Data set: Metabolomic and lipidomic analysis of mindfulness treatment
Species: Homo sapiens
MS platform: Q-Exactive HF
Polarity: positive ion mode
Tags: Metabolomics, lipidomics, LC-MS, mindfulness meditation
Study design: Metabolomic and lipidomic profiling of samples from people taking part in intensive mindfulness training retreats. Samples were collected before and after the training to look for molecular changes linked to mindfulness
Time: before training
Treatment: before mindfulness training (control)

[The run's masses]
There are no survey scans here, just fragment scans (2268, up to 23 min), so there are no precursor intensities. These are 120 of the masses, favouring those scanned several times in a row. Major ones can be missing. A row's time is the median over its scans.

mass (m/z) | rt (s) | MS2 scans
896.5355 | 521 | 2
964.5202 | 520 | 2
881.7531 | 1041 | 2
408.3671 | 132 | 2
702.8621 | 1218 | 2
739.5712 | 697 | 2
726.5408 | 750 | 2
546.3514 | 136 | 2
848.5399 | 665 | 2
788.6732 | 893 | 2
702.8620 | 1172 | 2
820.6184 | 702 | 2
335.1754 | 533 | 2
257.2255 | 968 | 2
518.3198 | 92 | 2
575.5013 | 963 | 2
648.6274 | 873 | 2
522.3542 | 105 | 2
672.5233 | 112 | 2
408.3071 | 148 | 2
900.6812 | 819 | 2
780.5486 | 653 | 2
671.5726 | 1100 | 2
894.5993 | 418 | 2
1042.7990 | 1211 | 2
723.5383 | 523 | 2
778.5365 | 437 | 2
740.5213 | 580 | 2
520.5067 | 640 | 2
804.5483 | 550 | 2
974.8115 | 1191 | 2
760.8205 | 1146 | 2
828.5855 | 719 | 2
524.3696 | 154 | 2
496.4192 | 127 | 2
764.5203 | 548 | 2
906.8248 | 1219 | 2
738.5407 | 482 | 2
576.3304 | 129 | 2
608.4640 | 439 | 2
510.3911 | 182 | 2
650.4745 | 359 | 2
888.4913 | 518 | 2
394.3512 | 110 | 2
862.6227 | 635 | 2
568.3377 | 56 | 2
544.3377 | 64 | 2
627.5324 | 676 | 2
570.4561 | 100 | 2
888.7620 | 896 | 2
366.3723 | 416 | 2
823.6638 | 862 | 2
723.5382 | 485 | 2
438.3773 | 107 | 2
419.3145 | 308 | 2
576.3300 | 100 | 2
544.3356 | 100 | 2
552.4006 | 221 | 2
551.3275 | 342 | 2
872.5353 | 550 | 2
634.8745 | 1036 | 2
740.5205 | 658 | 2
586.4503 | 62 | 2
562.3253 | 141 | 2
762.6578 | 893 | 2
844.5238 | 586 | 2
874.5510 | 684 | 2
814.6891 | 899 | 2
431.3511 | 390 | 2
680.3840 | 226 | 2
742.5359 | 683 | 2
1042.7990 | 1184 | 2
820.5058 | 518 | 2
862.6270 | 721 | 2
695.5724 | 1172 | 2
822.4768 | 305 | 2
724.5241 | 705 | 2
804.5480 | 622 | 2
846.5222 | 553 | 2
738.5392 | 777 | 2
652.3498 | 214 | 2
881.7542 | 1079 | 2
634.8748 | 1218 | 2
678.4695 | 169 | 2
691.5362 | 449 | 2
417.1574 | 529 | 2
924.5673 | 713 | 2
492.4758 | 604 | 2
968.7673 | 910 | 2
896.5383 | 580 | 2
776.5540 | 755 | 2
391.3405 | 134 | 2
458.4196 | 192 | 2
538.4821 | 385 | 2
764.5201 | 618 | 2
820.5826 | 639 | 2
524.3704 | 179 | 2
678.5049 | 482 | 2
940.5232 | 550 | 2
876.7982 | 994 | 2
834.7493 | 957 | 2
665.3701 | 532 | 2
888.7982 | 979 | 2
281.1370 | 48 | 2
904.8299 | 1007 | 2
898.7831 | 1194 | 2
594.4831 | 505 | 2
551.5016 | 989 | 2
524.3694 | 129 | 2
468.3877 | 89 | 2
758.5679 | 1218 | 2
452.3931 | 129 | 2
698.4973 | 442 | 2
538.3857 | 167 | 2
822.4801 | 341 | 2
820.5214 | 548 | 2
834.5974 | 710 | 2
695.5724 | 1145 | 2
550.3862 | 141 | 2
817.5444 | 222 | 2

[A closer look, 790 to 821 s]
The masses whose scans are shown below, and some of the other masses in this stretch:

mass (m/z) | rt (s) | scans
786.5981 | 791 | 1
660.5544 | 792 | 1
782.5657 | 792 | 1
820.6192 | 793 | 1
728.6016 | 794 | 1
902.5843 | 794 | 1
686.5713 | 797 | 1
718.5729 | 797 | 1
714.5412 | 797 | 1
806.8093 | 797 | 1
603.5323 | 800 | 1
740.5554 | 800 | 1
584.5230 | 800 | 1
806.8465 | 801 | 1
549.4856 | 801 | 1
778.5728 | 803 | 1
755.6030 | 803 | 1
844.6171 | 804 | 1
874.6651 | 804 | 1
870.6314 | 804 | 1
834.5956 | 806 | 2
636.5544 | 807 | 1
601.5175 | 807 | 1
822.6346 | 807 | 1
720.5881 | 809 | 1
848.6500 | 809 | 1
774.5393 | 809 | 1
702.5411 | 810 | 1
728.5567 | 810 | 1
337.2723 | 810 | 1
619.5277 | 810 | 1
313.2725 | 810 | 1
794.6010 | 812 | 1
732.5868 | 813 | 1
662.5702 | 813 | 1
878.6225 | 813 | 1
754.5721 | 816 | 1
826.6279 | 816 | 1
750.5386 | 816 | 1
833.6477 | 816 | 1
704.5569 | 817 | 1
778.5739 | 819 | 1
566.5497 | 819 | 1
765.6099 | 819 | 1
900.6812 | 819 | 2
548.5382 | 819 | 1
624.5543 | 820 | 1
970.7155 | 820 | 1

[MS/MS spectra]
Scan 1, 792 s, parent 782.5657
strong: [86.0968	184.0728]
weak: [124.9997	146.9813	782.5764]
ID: Ion formula C42H82NNaO8P+; adduct and structure open.
Peak assignments:
m/z 782.5764 precursor
m/z 146.9813 C2H5NaO4P+
m/z 86.0968 C5H12N+

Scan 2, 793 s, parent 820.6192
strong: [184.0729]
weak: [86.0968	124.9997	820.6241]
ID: [M+H]+ of PC O-40:6, C48H86NO7P (rule-based lipid annotation). Sum composition; the individual chains are not resolved.
Peak assignments:
m/z 820.6241 precursor
m/z 184.0729 C5H15NO4P+
m/z 124.9997 C2H6O4P+
m/z 86.0968 C5H12N+

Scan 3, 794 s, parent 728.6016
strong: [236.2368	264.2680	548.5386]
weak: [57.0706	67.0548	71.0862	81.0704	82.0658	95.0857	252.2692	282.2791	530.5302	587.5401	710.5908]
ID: Fragments are those of a hexosylceramide. Mass fits HexCer 18:1;O2/18:0, C42H81NO8, as [M+H]+. Double-bond positions are not determined.
Peak assignments:
m/z 710.5908 C42H80NO7+ loss of H2O
m/z 587.5401 C39H71O3+
m/z 548.5386 C36H70NO2+
m/z 530.5302 C36H68NO+
m/z 282.2791 C18H36NO+
m/z 264.2680 C18H34N+
m/z 252.2692 C17H34N+
m/z 236.2368 C16H30N+
m/z 95.0857 C7H11+
m/z 82.0658 C5H8N+
m/z 71.0862 C5H11+
m/z 57.0706 C4H9+

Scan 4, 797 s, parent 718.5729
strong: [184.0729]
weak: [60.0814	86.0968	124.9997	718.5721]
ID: ether phosphatidylcholine; PC O-32:1; C40H80NO7P; [M+H]+. Sum composition; the individual chains are not resolved.
Peak assignments:
m/z 718.5721 precursor
m/z 184.0729 C5H15NO4P+
m/z 124.9997 C2H6O4P+
m/z 86.0968 C5H12N+

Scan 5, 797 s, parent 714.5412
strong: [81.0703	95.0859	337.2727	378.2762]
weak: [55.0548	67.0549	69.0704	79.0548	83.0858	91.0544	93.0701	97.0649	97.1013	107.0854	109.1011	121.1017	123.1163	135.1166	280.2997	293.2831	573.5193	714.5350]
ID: Best ion formula, uncertain: C40H77NO7P+.
Peak assignments:
m/z 378.2762 C19H41NO4P+
m/z 337.2727 C21H37O3+
m/z 280.2997 C19H38N+
m/z 121.1017 C9H13+
m/z 109.1011 C8H13+
m/z 107.0854 C8H11+
m/z 97.1013 C7H13+
m/z 97.0649 C6H9O+
m/z 95.0859 C7H11+
m/z 93.0701 C7H9+
m/z 91.0544 C7H7+
m/z 83.0858 C6H11+
m/z 81.0703 C6H9+
m/z 79.0548 C6H7+
m/z 69.0704 C5H9+
m/z 67.0549 C5H7+
m/z 55.0548 C4H7+

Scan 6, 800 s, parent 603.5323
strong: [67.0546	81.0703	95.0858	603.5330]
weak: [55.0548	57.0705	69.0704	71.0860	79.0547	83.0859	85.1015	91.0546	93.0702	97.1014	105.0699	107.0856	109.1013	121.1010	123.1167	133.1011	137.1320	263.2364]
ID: Ion formula C39H71O4+; adduct and structure open.
Peak assignments:
m/z 603.5330 precursor
m/z 263.2364 C18H31O+
m/z 137.1320 C10H17+
m/z 133.1011 C10H13+
m/z 123.1167 C9H15+
m/z 121.1010 C9H13+
m/z 109.1013 C8H13+
m/z 107.0856 C8H11+
m/z 105.0699 C8H9+
m/z 97.1014 C7H13+
m/z 95.0858 C7H11+
m/z 93.0702 C7H9+
m/z 91.0546 C7H7+
m/z 85.1015 C6H13+
m/z 83.0859 C6H11+
m/z 81.0703 C6H9+
m/z 79.0547 C6H7+
m/z 71.0860 C5H11+
m/z 69.0704 C5H9+
m/z 67.0546 C5H7+
m/z 57.0705 C4H9+
m/z 55.0548 C4H7+

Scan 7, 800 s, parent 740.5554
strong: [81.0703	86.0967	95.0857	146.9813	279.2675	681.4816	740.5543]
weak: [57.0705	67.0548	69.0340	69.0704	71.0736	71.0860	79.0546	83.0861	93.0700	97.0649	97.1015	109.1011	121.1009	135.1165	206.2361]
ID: Comes out with scan 4, and the two masses fit one molecule, C40H80NO7P, as [M+H]+ there and [M+Na]+ here. The ion is then C40H80NNaO7P+.
Peak assignments:
m/z 740.5543 precursor
m/z 681.4816 C37H71NaO7P+ loss of C3H9N
m/z 279.2675 C19H35O+
m/z 146.9813 C2H5NaO4P+
m/z 135.1165 C10H15+
m/z 121.1009 C9H13+
m/z 109.1011 C8H13+
m/z 97.1015 C7H13+
m/z 97.0649 C6H9O+
m/z 95.0857 C7H11+
m/z 93.0700 C7H9+
m/z 86.0967 C5H12N+
m/z 83.0861 C6H11+
m/z 81.0703 C6H9+
m/z 79.0546 C6H7+
m/z 71.0860 C5H11+
m/z 69.0704 C5H9+
m/z 69.0340 C4H5O+
m/z 67.0548 C5H7+
m/z 57.0705 C4H9+

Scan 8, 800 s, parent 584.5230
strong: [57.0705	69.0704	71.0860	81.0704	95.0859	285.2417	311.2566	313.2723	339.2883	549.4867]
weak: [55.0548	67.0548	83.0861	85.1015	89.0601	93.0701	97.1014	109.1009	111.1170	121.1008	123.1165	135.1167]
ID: DG 14:0_18:1, C35H66O5, [M+NH4]+; diacylglycerol by its class-specific fragments.
Peak assignments:
m/z 549.4867 C35H65O4+ loss of H2O + NH3
m/z 339.2883 C21H39O3+
m/z 285.2417 C17H33O3+
m/z 135.1167 C10H15+
m/z 123.1165 C9H15+
m/z 121.1008 C9H13+
m/z 109.1009 C8H13+
m/z 97.1014 C7H13+
m/z 95.0859 C7H11+
m/z 93.0701 C7H9+
m/z 85.1015 C6H13+
m/z 83.0861 C6H11+
m/z 81.0704 C6H9+
m/z 71.0860 C5H11+
m/z 69.0704 C5H9+
m/z 67.0548 C5H7+
m/z 57.0705 C4H9+
m/z 55.0548 C4H7+

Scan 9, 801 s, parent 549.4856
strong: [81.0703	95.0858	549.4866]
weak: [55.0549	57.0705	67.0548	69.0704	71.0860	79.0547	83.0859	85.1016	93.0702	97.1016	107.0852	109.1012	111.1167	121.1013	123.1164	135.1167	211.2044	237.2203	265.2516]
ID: Comes out with scan 8, and the two masses fit one molecule, C35H66O5, as [M+NH4]+ there and [M+H-H2O]+ here. That would make the ion C35H65O4+.
Peak assignments:
m/z 549.4866 precursor
m/z 135.1167 C10H15+
m/z 123.1164 C9H15+
m/z 121.1013 C9H13+
m/z 111.1167 C8H15+
m/z 109.1012 C8H13+
m/z 107.0852 C8H11+
m/z 97.1016 C7H13+
m/z 95.0858 C7H11+
m/z 93.0702 C7H9+
m/z 85.1016 C6H13+
m/z 83.0859 C6H11+
m/z 81.0703 C6H9+
m/z 79.0547 C6H7+
m/z 71.0860 C5H11+
m/z 69.0704 C5H9+
m/z 67.0548 C5H7+
m/z 57.0705 C4H9+
m/z 55.0549 C4H7+

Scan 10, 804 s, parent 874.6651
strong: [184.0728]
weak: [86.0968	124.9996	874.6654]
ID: Lipid: PC O-44:7 (C52H92NO7P, [M+H]+).
Peak assignments:
m/z 874.6654 precursor
m/z 184.0728 C5H15NO4P+
m/z 124.9996 C2H6O4P+
m/z 86.0968 C5H12N+

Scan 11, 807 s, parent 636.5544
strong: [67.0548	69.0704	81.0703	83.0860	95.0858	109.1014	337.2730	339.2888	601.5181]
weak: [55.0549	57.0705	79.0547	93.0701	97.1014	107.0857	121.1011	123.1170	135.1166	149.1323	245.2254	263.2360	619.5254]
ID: Lipid: DG 18:1_18:2 (C39H70O5, [M+NH4]+). Chain lengths come from the fragments; sn-positions and double-bond positions are open.
Peak assignments:
m/z 601.5181 C39H69O4+ loss of H2O + NH3
m/z 339.2888 C21H39O3+
m/z 337.2730 C21H37O3+
m/z 149.1323 C11H17+
m/z 135.1166 C10H15+
m/z 123.1170 C9H15+
m/z 121.1011 C9H13+
m/z 109.1014 C8H13+
m/z 107.0857 C8H11+
m/z 97.1014 C7H13+
m/z 95.0858 C7H11+
m/z 93.0701 C7H9+
m/z 83.0860 C6H11+
m/z 81.0703 C6H9+
m/z 79.0547 C6H7+
m/z 69.0704 C5H9+
m/z 67.0548 C5H7+
m/z 57.0705 C4H9+
m/z 55.0549 C4H7+

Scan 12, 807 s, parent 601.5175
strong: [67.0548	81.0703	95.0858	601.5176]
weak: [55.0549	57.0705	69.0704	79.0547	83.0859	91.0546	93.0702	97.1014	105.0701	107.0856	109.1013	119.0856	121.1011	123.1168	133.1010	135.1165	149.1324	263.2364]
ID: Appears at about the same time as scan 11, and the two masses fit one molecule, C39H70O5, as [M+NH4]+ there and [M+H-H2O]+ here. That would make the ion C39H69O4+.
Peak assignments:
m/z 601.5176 precursor
m/z 263.2364 C18H31O+
m/z 149.1324 C11H17+
m/z 135.1165 C10H15+
m/z 133.1010 C10H13+
m/z 123.1168 C9H15+
m/z 121.1011 C9H13+
m/z 119.0856 C9H11+
m/z 109.1013 C8H13+
m/z 107.0856 C8H11+
m/z 105.0701 C8H9+
m/z 97.1014 C7H13+
m/z 95.0858 C7H11+
m/z 93.0702 C7H9+
m/z 91.0546 C7H7+
m/z 83.0859 C6H11+
m/z 81.0703 C6H9+
m/z 79.0547 C6H7+
m/z 69.0704 C5H9+
m/z 67.0548 C5H7+
m/z 57.0705 C4H9+
m/z 55.0549 C4H7+

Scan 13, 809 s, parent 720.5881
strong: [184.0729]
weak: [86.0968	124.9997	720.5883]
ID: ether phosphatidylcholine; PC O-32:0; C40H82NO7P; [M+H]+.
Peak assignments:
m/z 720.5883 precursor
m/z 184.0729 C5H15NO4P+
m/z 124.9997 C2H6O4P+
m/z 86.0968 C5H12N+

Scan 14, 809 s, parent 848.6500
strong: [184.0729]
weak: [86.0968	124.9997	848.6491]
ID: Level 3: PC O-42:6 | C50H90NO7P | [M+H]+.
Peak assignments:
m/z 848.6491 precursor
m/z 184.0729 C5H15NO4P+
m/z 124.9997 C2H6O4P+
m/z 86.0968 C5H12N+

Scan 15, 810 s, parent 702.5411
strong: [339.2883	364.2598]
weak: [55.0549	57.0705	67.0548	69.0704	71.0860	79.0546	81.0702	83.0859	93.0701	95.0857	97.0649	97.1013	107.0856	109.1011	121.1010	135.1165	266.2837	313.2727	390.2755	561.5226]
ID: Lipid PE O-34:2 (C39H76NO7P, [M+H]+); chains and positions are not fixed.
Peak assignments:
m/z 561.5226 C37H69O3+
m/z 390.2755 C20H41NO4P+
m/z 364.2598 C22H36O4+•
m/z 339.2883 C21H39O3+
m/z 313.2727 C19H37O3+
m/z 266.2837 C18H36N+
m/z 135.1165 C10H15+
m/z 121.1010 C9H13+
m/z 109.1011 C8H13+
m/z 107.0856 C8H11+
m/z 97.1013 C7H13+
m/z 97.0649 C6H9O+
m/z 95.0857 C7H11+
m/z 93.0701 C7H9+
m/z 83.0859 C6H11+
m/z 81.0702 C6H9+
m/z 79.0546 C6H7+
m/z 71.0860 C5H11+
m/z 69.0704 C5H9+
m/z 67.0548 C5H7+
m/z 57.0705 C4H9+
m/z 55.0549 C4H7+

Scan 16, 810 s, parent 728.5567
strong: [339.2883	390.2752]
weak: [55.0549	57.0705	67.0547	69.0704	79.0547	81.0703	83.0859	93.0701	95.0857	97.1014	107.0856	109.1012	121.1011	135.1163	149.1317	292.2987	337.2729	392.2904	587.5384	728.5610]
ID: Ion formula C41H79NO7P+; adduct and structure open. Class: Glycerophospholipids.
Peak assignments:
m/z 728.5610 precursor
m/z 587.5384 C39H71O3+
m/z 390.2752 C24H38O4+•
m/z 339.2883 C21H39O3+
m/z 337.2729 C21H37O3+
m/z 135.1163 C10H15+
m/z 121.1011 C9H13+
m/z 109.1012 C8H13+
m/z 107.0856 C8H11+
m/z 97.1014 C7H13+
m/z 95.0857 C7H11+
m/z 93.0701 C7H9+
m/z 83.0859 C6H11+
m/z 81.0703 C6H9+
m/z 79.0547 C6H7+
m/z 69.0704 C5H9+
m/z 67.0547 C5H7+
m/z 57.0705 C4H9+
m/z 55.0549 C4H7+

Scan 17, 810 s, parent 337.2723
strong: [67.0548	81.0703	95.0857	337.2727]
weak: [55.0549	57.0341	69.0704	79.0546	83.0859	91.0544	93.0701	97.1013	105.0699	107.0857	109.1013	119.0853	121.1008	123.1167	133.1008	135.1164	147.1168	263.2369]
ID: Ion formula C21H37O3+; adduct and structure open.
Peak assignments:
m/z 337.2727 precursor
m/z 263.2369 C18H31O+ loss of C3H6O2
m/z 147.1168 C11H15+
m/z 135.1164 C10H15+
m/z 133.1008 C10H13+
m/z 123.1167 C9H15+
m/z 121.1008 C9H13+
m/z 119.0853 C9H11+
m/z 109.1013 C8H13+
m/z 107.0857 C8H11+
m/z 105.0699 C8H9+
m/z 97.1013 C7H13+
m/z 95.0857 C7H11+
m/z 93.0701 C7H9+
m/z 91.0544 C7H7+
m/z 83.0859 C6H11+
m/z 81.0703 C6H9+
m/z 79.0546 C6H7+
m/z 69.0704 C5H9+
m/z 67.0548 C5H7+
m/z 57.0341 C3H5O+
m/z 55.0549 C4H7+

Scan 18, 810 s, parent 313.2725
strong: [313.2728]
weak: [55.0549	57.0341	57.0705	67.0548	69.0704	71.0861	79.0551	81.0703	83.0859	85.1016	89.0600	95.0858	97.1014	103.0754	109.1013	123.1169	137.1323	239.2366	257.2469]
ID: Ion formula C19H37O3+; adduct and structure open.
Peak assignments:
m/z 313.2728 precursor
m/z 257.2469 C16H33O2+ loss of C3H4O
m/z 239.2366 C16H31O+ loss of C3H6O2
m/z 123.1169 C9H15+
m/z 109.1013 C8H13+
m/z 103.0754 C5H11O2+
m/z 97.1014 C7H13+
m/z 95.0858 C7H11+
m/z 85.1016 C6H13+
m/z 83.0859 C6H11+
m/z 81.0703 C6H9+
m/z 71.0861 C5H11+
m/z 69.0704 C5H9+
m/z 67.0548 C5H7+
m/z 57.0705 C4H9+
m/z 57.0341 C3H5O+
m/z 55.0549 C4H7+

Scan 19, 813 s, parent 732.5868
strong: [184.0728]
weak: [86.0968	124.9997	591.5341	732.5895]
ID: Level 3: PC O-33:1 | C41H82NO7P | [M+H]+.
Peak assignments:
m/z 732.5895 precursor
m/z 591.5341 C38H71O4+
m/z 184.0728 C5H15NO4P+
m/z 124.9997 C2H6O4P+
m/z 86.0968 C5H12N+

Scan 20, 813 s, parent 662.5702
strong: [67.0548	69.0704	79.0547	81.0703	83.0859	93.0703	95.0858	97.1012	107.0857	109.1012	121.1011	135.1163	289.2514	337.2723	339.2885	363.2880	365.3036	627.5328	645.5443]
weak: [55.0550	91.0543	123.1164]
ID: Fragments are those of a diacylglycerol. Mass fits DG 38:4, C41H72O5, as [M+NH4]+.
Peak assignments:
m/z 645.5443 C41H73O5+ loss of NH3
m/z 627.5328 C41H71O4+ loss of H2O + NH3
m/z 339.2885 C21H39O3+
m/z 135.1163 C10H15+
m/z 123.1164 C9H15+
m/z 121.1011 C9H13+
m/z 109.1012 C8H13+
m/z 107.0857 C8H11+
m/z 97.1012 C7H13+
m/z 95.0858 C7H11+
m/z 93.0703 C7H9+
m/z 91.0543 C7H7+
m/z 83.0859 C6H11+
m/z 81.0703 C6H9+
m/z 79.0547 C6H7+
m/z 69.0704 C5H9+
m/z 67.0548 C5H7+
m/z 55.0550 C4H7+

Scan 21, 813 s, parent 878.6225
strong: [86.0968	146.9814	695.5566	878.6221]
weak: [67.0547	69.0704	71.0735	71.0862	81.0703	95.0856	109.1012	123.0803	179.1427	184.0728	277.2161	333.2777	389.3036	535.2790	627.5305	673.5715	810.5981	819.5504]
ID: Formula only (level 4): C48H90NO9P, [M+Na]+.
Peak assignments:
m/z 878.6221 precursor
m/z 819.5504 C45H81NaO9P+ loss of C3H9N
m/z 627.5305 C39H72NaO4+
m/z 389.3036 C23H42NaO3+
m/z 333.2777 C20H38NaO2+
m/z 179.1427 C12H19O+
m/z 146.9814 C2H5NaO4P+
m/z 123.0803 C8H11O+
m/z 95.0856 C7H11+
m/z 86.0968 C5H12N+
m/z 81.0703 C6H9+
m/z 71.0862 C5H11+

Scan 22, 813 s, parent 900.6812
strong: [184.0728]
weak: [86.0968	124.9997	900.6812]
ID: Ion formula C54H95NO7P+; adduct and structure open. Class: Glycerophospholipids.
Peak assignments:
m/z 900.6812 precursor
m/z 184.0728 C5H15NO4P+
m/z 124.9997 C2H6O4P+
m/z 86.0968 C5H12N+

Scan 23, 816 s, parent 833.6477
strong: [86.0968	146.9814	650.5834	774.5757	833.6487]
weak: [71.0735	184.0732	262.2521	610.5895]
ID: Likely formula C47H91N2O6P ([M+Na]+, ion C47H91N2NaO6P+).
Peak assignments:
m/z 833.6487 precursor
m/z 774.5757 C44H82NNaO6P+ loss of C3H9N
m/z 610.5895 C40H77NNaO+
m/z 146.9814 C2H5NaO4P+
m/z 86.0968 C5H12N+

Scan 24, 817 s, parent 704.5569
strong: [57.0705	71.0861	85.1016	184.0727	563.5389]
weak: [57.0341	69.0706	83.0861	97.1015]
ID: Ion formula C39H79NO7P+; adduct and structure open.
Peak assignments:
m/z 563.5389 C37H71O3+
m/z 184.0727 C5H15NO4P+
m/z 97.1015 C7H13+
m/z 85.1016 C6H13+
m/z 83.0861 C6H11+
m/z 71.0861 C5H11+
m/z 69.0706 C5H9+
m/z 57.0705 C4H9+
m/z 57.0341 C3H5O+

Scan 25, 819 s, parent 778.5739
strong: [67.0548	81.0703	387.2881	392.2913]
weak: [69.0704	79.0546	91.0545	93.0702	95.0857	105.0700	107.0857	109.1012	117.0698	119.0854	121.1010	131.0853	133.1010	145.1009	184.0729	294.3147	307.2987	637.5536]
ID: Ion formula C45H81NO7P+; adduct and structure open.
Peak assignments:
m/z 392.2913 C20H43NO4P+
m/z 387.2881 C25H39O3+
m/z 307.2987 C21H39O+
m/z 294.3147 C20H40N+
m/z 184.0729 C5H15NO4P+
m/z 145.1009 C11H13+
m/z 133.1010 C10H13+
m/z 131.0853 C10H11+
m/z 121.1010 C9H13+
m/z 119.0854 C9H11+
m/z 117.0698 C9H9+
m/z 109.1012 C8H13+
m/z 107.0857 C8H11+
m/z 105.0700 C8H9+
m/z 95.0857 C7H11+
m/z 93.0702 C7H9+
m/z 91.0545 C7H7+
m/z 81.0703 C6H9+
m/z 79.0546 C6H7+
m/z 69.0704 C5H9+
m/z 67.0548 C5H7+

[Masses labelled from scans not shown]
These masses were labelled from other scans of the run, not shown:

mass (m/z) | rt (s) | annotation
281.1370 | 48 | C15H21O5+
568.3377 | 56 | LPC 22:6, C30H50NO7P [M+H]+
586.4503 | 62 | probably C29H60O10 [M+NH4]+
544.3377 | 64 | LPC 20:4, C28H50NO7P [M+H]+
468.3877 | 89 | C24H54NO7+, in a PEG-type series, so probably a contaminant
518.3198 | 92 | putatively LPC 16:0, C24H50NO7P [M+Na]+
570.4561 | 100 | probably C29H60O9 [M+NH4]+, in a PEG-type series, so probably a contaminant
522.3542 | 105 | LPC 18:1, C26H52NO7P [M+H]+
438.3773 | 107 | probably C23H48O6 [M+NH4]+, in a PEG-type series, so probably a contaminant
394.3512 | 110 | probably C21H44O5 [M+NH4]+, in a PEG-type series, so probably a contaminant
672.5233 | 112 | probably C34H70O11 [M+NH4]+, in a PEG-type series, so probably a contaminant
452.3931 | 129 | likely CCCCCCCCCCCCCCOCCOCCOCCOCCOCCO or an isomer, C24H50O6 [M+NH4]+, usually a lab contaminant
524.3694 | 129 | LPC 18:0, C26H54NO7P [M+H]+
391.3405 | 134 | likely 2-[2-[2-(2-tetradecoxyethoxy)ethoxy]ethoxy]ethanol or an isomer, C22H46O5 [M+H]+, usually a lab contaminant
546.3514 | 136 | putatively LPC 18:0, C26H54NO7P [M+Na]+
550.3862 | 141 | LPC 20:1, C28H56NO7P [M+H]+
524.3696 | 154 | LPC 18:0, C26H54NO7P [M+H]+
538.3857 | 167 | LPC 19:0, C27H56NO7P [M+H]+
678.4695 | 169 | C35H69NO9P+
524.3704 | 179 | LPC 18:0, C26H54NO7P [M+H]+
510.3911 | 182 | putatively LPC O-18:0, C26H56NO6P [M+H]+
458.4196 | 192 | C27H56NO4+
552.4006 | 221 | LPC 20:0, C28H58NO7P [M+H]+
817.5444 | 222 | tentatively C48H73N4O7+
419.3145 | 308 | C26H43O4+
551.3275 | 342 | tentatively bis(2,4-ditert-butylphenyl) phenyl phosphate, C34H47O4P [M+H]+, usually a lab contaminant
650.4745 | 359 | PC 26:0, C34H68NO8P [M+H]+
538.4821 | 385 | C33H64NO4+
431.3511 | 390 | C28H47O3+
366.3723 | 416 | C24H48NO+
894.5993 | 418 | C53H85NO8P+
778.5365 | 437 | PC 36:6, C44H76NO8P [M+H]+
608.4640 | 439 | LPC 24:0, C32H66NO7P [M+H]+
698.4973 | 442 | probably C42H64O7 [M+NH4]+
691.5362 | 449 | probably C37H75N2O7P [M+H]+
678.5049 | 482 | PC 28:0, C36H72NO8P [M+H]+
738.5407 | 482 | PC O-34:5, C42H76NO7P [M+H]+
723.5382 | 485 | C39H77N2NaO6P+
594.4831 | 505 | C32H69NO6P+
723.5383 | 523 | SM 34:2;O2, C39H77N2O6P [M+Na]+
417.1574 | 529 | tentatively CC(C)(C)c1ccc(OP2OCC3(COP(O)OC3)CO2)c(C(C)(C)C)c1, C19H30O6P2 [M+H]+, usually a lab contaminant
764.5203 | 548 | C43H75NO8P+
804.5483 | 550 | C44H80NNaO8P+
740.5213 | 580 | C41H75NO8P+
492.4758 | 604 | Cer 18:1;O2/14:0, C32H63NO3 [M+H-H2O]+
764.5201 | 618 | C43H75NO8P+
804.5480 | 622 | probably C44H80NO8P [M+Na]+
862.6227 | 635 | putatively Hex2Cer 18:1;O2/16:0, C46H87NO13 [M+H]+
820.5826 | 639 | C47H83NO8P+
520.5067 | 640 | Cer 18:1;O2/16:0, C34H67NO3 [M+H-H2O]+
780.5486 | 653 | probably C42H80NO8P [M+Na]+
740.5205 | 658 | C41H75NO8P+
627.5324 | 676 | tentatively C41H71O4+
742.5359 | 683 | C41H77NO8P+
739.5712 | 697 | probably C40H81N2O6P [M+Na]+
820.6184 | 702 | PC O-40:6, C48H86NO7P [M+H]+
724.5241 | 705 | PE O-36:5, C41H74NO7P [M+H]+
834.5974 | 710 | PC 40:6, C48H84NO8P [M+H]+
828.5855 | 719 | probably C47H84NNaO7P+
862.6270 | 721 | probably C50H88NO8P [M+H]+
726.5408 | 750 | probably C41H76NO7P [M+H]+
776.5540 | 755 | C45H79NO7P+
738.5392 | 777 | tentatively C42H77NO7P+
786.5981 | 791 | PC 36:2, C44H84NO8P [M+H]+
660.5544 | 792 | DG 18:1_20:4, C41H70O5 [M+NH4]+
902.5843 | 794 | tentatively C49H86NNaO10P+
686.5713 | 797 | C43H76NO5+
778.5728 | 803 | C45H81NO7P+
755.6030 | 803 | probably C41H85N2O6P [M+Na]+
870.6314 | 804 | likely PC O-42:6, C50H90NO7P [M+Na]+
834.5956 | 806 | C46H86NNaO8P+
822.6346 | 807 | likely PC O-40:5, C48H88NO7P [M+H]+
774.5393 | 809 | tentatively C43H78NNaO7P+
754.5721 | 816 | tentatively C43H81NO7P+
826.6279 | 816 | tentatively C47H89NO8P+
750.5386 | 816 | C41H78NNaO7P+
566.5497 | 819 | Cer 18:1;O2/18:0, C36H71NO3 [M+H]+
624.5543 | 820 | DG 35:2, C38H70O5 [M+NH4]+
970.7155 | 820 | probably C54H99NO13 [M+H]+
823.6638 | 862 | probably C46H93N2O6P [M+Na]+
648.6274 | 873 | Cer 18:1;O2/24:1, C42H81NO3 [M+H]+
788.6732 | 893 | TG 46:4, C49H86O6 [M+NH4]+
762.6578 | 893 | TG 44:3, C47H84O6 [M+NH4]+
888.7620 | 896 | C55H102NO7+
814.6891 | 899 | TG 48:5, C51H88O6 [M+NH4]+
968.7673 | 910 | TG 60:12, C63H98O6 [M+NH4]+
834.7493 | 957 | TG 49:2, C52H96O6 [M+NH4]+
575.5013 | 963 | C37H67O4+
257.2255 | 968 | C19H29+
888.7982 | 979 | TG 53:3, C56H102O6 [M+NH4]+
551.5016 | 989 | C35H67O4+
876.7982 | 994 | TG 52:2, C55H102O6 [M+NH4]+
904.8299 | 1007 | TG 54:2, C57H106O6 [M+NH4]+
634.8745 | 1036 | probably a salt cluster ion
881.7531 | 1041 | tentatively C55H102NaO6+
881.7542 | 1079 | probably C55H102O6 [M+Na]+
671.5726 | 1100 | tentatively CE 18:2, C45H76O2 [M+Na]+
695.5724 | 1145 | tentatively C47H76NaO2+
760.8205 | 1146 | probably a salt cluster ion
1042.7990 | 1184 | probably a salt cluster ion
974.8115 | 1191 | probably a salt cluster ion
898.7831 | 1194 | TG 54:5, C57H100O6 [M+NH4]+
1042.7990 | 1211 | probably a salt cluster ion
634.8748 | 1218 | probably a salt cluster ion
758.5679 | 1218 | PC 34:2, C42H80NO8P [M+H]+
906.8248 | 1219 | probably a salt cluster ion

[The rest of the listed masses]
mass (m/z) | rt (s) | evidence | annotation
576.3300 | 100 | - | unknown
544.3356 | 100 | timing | probably [M+Na]+ of the molecule that gives 522.3542 (LPC 18:1)
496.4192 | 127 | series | likely an ethoxylated polymer, one of a series 44.026 Da apart in neutral mass
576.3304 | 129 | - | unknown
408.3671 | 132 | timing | probably [M+NH4]+ of the molecule that gives 391.3405 (C22H46O5), usually a lab contaminant
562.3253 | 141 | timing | probably [M+K]+ of the molecule that gives 546.3514 (putatively LPC 18:0)
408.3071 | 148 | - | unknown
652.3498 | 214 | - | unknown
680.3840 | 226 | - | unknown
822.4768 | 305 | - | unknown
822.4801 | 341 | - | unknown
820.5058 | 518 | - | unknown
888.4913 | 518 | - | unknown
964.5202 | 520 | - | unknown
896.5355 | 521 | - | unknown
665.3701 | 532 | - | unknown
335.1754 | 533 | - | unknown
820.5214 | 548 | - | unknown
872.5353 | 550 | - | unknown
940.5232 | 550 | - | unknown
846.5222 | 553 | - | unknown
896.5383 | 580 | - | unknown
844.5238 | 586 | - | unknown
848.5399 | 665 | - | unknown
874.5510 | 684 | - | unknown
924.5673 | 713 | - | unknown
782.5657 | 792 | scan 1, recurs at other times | C42H82NNaO8P+ (perhaps background, or a peak's tail)
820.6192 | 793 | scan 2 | PC O-40:6, C48H86NO7P [M+H]+
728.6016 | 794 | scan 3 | HexCer 18:1;O2/18:0, C42H81NO8 [M+H]+
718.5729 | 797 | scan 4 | PC O-32:1, C40H80NO7P [M+H]+
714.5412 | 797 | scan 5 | tentatively C40H77NO7P+
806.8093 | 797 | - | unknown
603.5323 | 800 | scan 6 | C39H71O4+
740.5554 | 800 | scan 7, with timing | probably [M+Na]+ of the molecule that gives 718.5729 (PC O-32:1)
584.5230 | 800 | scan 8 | DG 14:0_18:1, C35H66O5 [M+NH4]+
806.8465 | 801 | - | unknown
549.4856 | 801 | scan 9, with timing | probably [M+H-H2O]+ of the molecule that gives 584.5230 (DG 14:0_18:1)
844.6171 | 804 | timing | probably [M+Na]+ of the molecule that gives 822.6346 (likely PC O-40:5)
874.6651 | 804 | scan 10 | PC O-44:7, C52H92NO7P [M+H]+
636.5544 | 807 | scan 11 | DG 18:1_18:2, C39H70O5 [M+NH4]+
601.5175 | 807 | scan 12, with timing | probably [M+H-H2O]+ of the molecule that gives 636.5544 (DG 18:1_18:2)
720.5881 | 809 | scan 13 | PC O-32:0, C40H82NO7P [M+H]+
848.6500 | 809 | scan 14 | PC O-42:6, C50H90NO7P [M+H]+
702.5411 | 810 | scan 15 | PE O-34:2, C39H76NO7P [M+H]+
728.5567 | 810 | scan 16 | C41H79NO7P+
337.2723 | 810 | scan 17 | C21H37O3+
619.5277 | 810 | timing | probably [M+H]+ of the molecule that gives 636.5544 (DG 18:1_18:2)
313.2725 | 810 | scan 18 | C19H37O3+
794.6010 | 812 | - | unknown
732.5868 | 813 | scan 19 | PC O-33:1, C41H82NO7P [M+H]+
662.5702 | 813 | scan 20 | DG 38:4, C41H72O5 [M+NH4]+
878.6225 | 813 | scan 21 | probably C48H90NO9P [M+Na]+
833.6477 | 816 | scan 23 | probably C47H91N2O6P [M+Na]+
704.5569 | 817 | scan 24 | C39H79NO7P+
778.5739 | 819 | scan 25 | C45H81NO7P+
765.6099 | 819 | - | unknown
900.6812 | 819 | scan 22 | C54H95NO7P+
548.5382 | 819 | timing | probably [M+H-H2O]+ of the molecule that gives 566.5497 (Cer 18:1;O2/18:0)
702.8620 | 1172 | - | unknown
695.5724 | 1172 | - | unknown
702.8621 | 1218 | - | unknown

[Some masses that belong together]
- At 105 s, 2 masses probably come from one molecule, LPC 18:1 (C26H52NO7P): 522.3542 [M+H]+ and 544.3356 [M+Na]+.
- At 134 s, 2 masses probably come from one molecule, likely 2-[2-[2-(2-tetradecoxyethoxy)ethoxy]ethoxy]ethanol or an isomer (C22H46O5), usually a lab contaminant: 391.3405 [M+H]+ and 408.3671 [M+NH4]+.
- At 136 s, 2 masses probably come from one molecule, putatively LPC 18:0 (C26H54NO7P): 546.3514 [M+Na]+ and 562.3253 [M+K]+.
- At 797 s, 2 masses probably come from one molecule, PC O-32:1 (C40H80NO7P): 718.5729 [M+H]+ and 740.5554 [M+Na]+.
- At 800 s, 2 masses probably come from one molecule, DG 14:0_18:1 (C35H66O5): 584.5230 [M+NH4]+ and 549.4856 [M+H-H2O]+.
- At 807 s, 3 masses probably come from one molecule, DG 18:1_18:2 (C39H70O5): 636.5544 [M+NH4]+, 619.5277 [M+H]+ and 601.5175 [M+H-H2O]+.
- At 807 s, 2 masses probably come from one molecule, likely PC O-40:5 (C48H88NO7P): 822.6346 [M+H]+ and 844.6171 [M+Na]+.
- At 819 s, 2 masses probably come from one molecule, Cer 18:1;O2/18:0 (C36H71NO3): 566.5497 [M+H]+ and 548.5382 [M+H-H2O]+.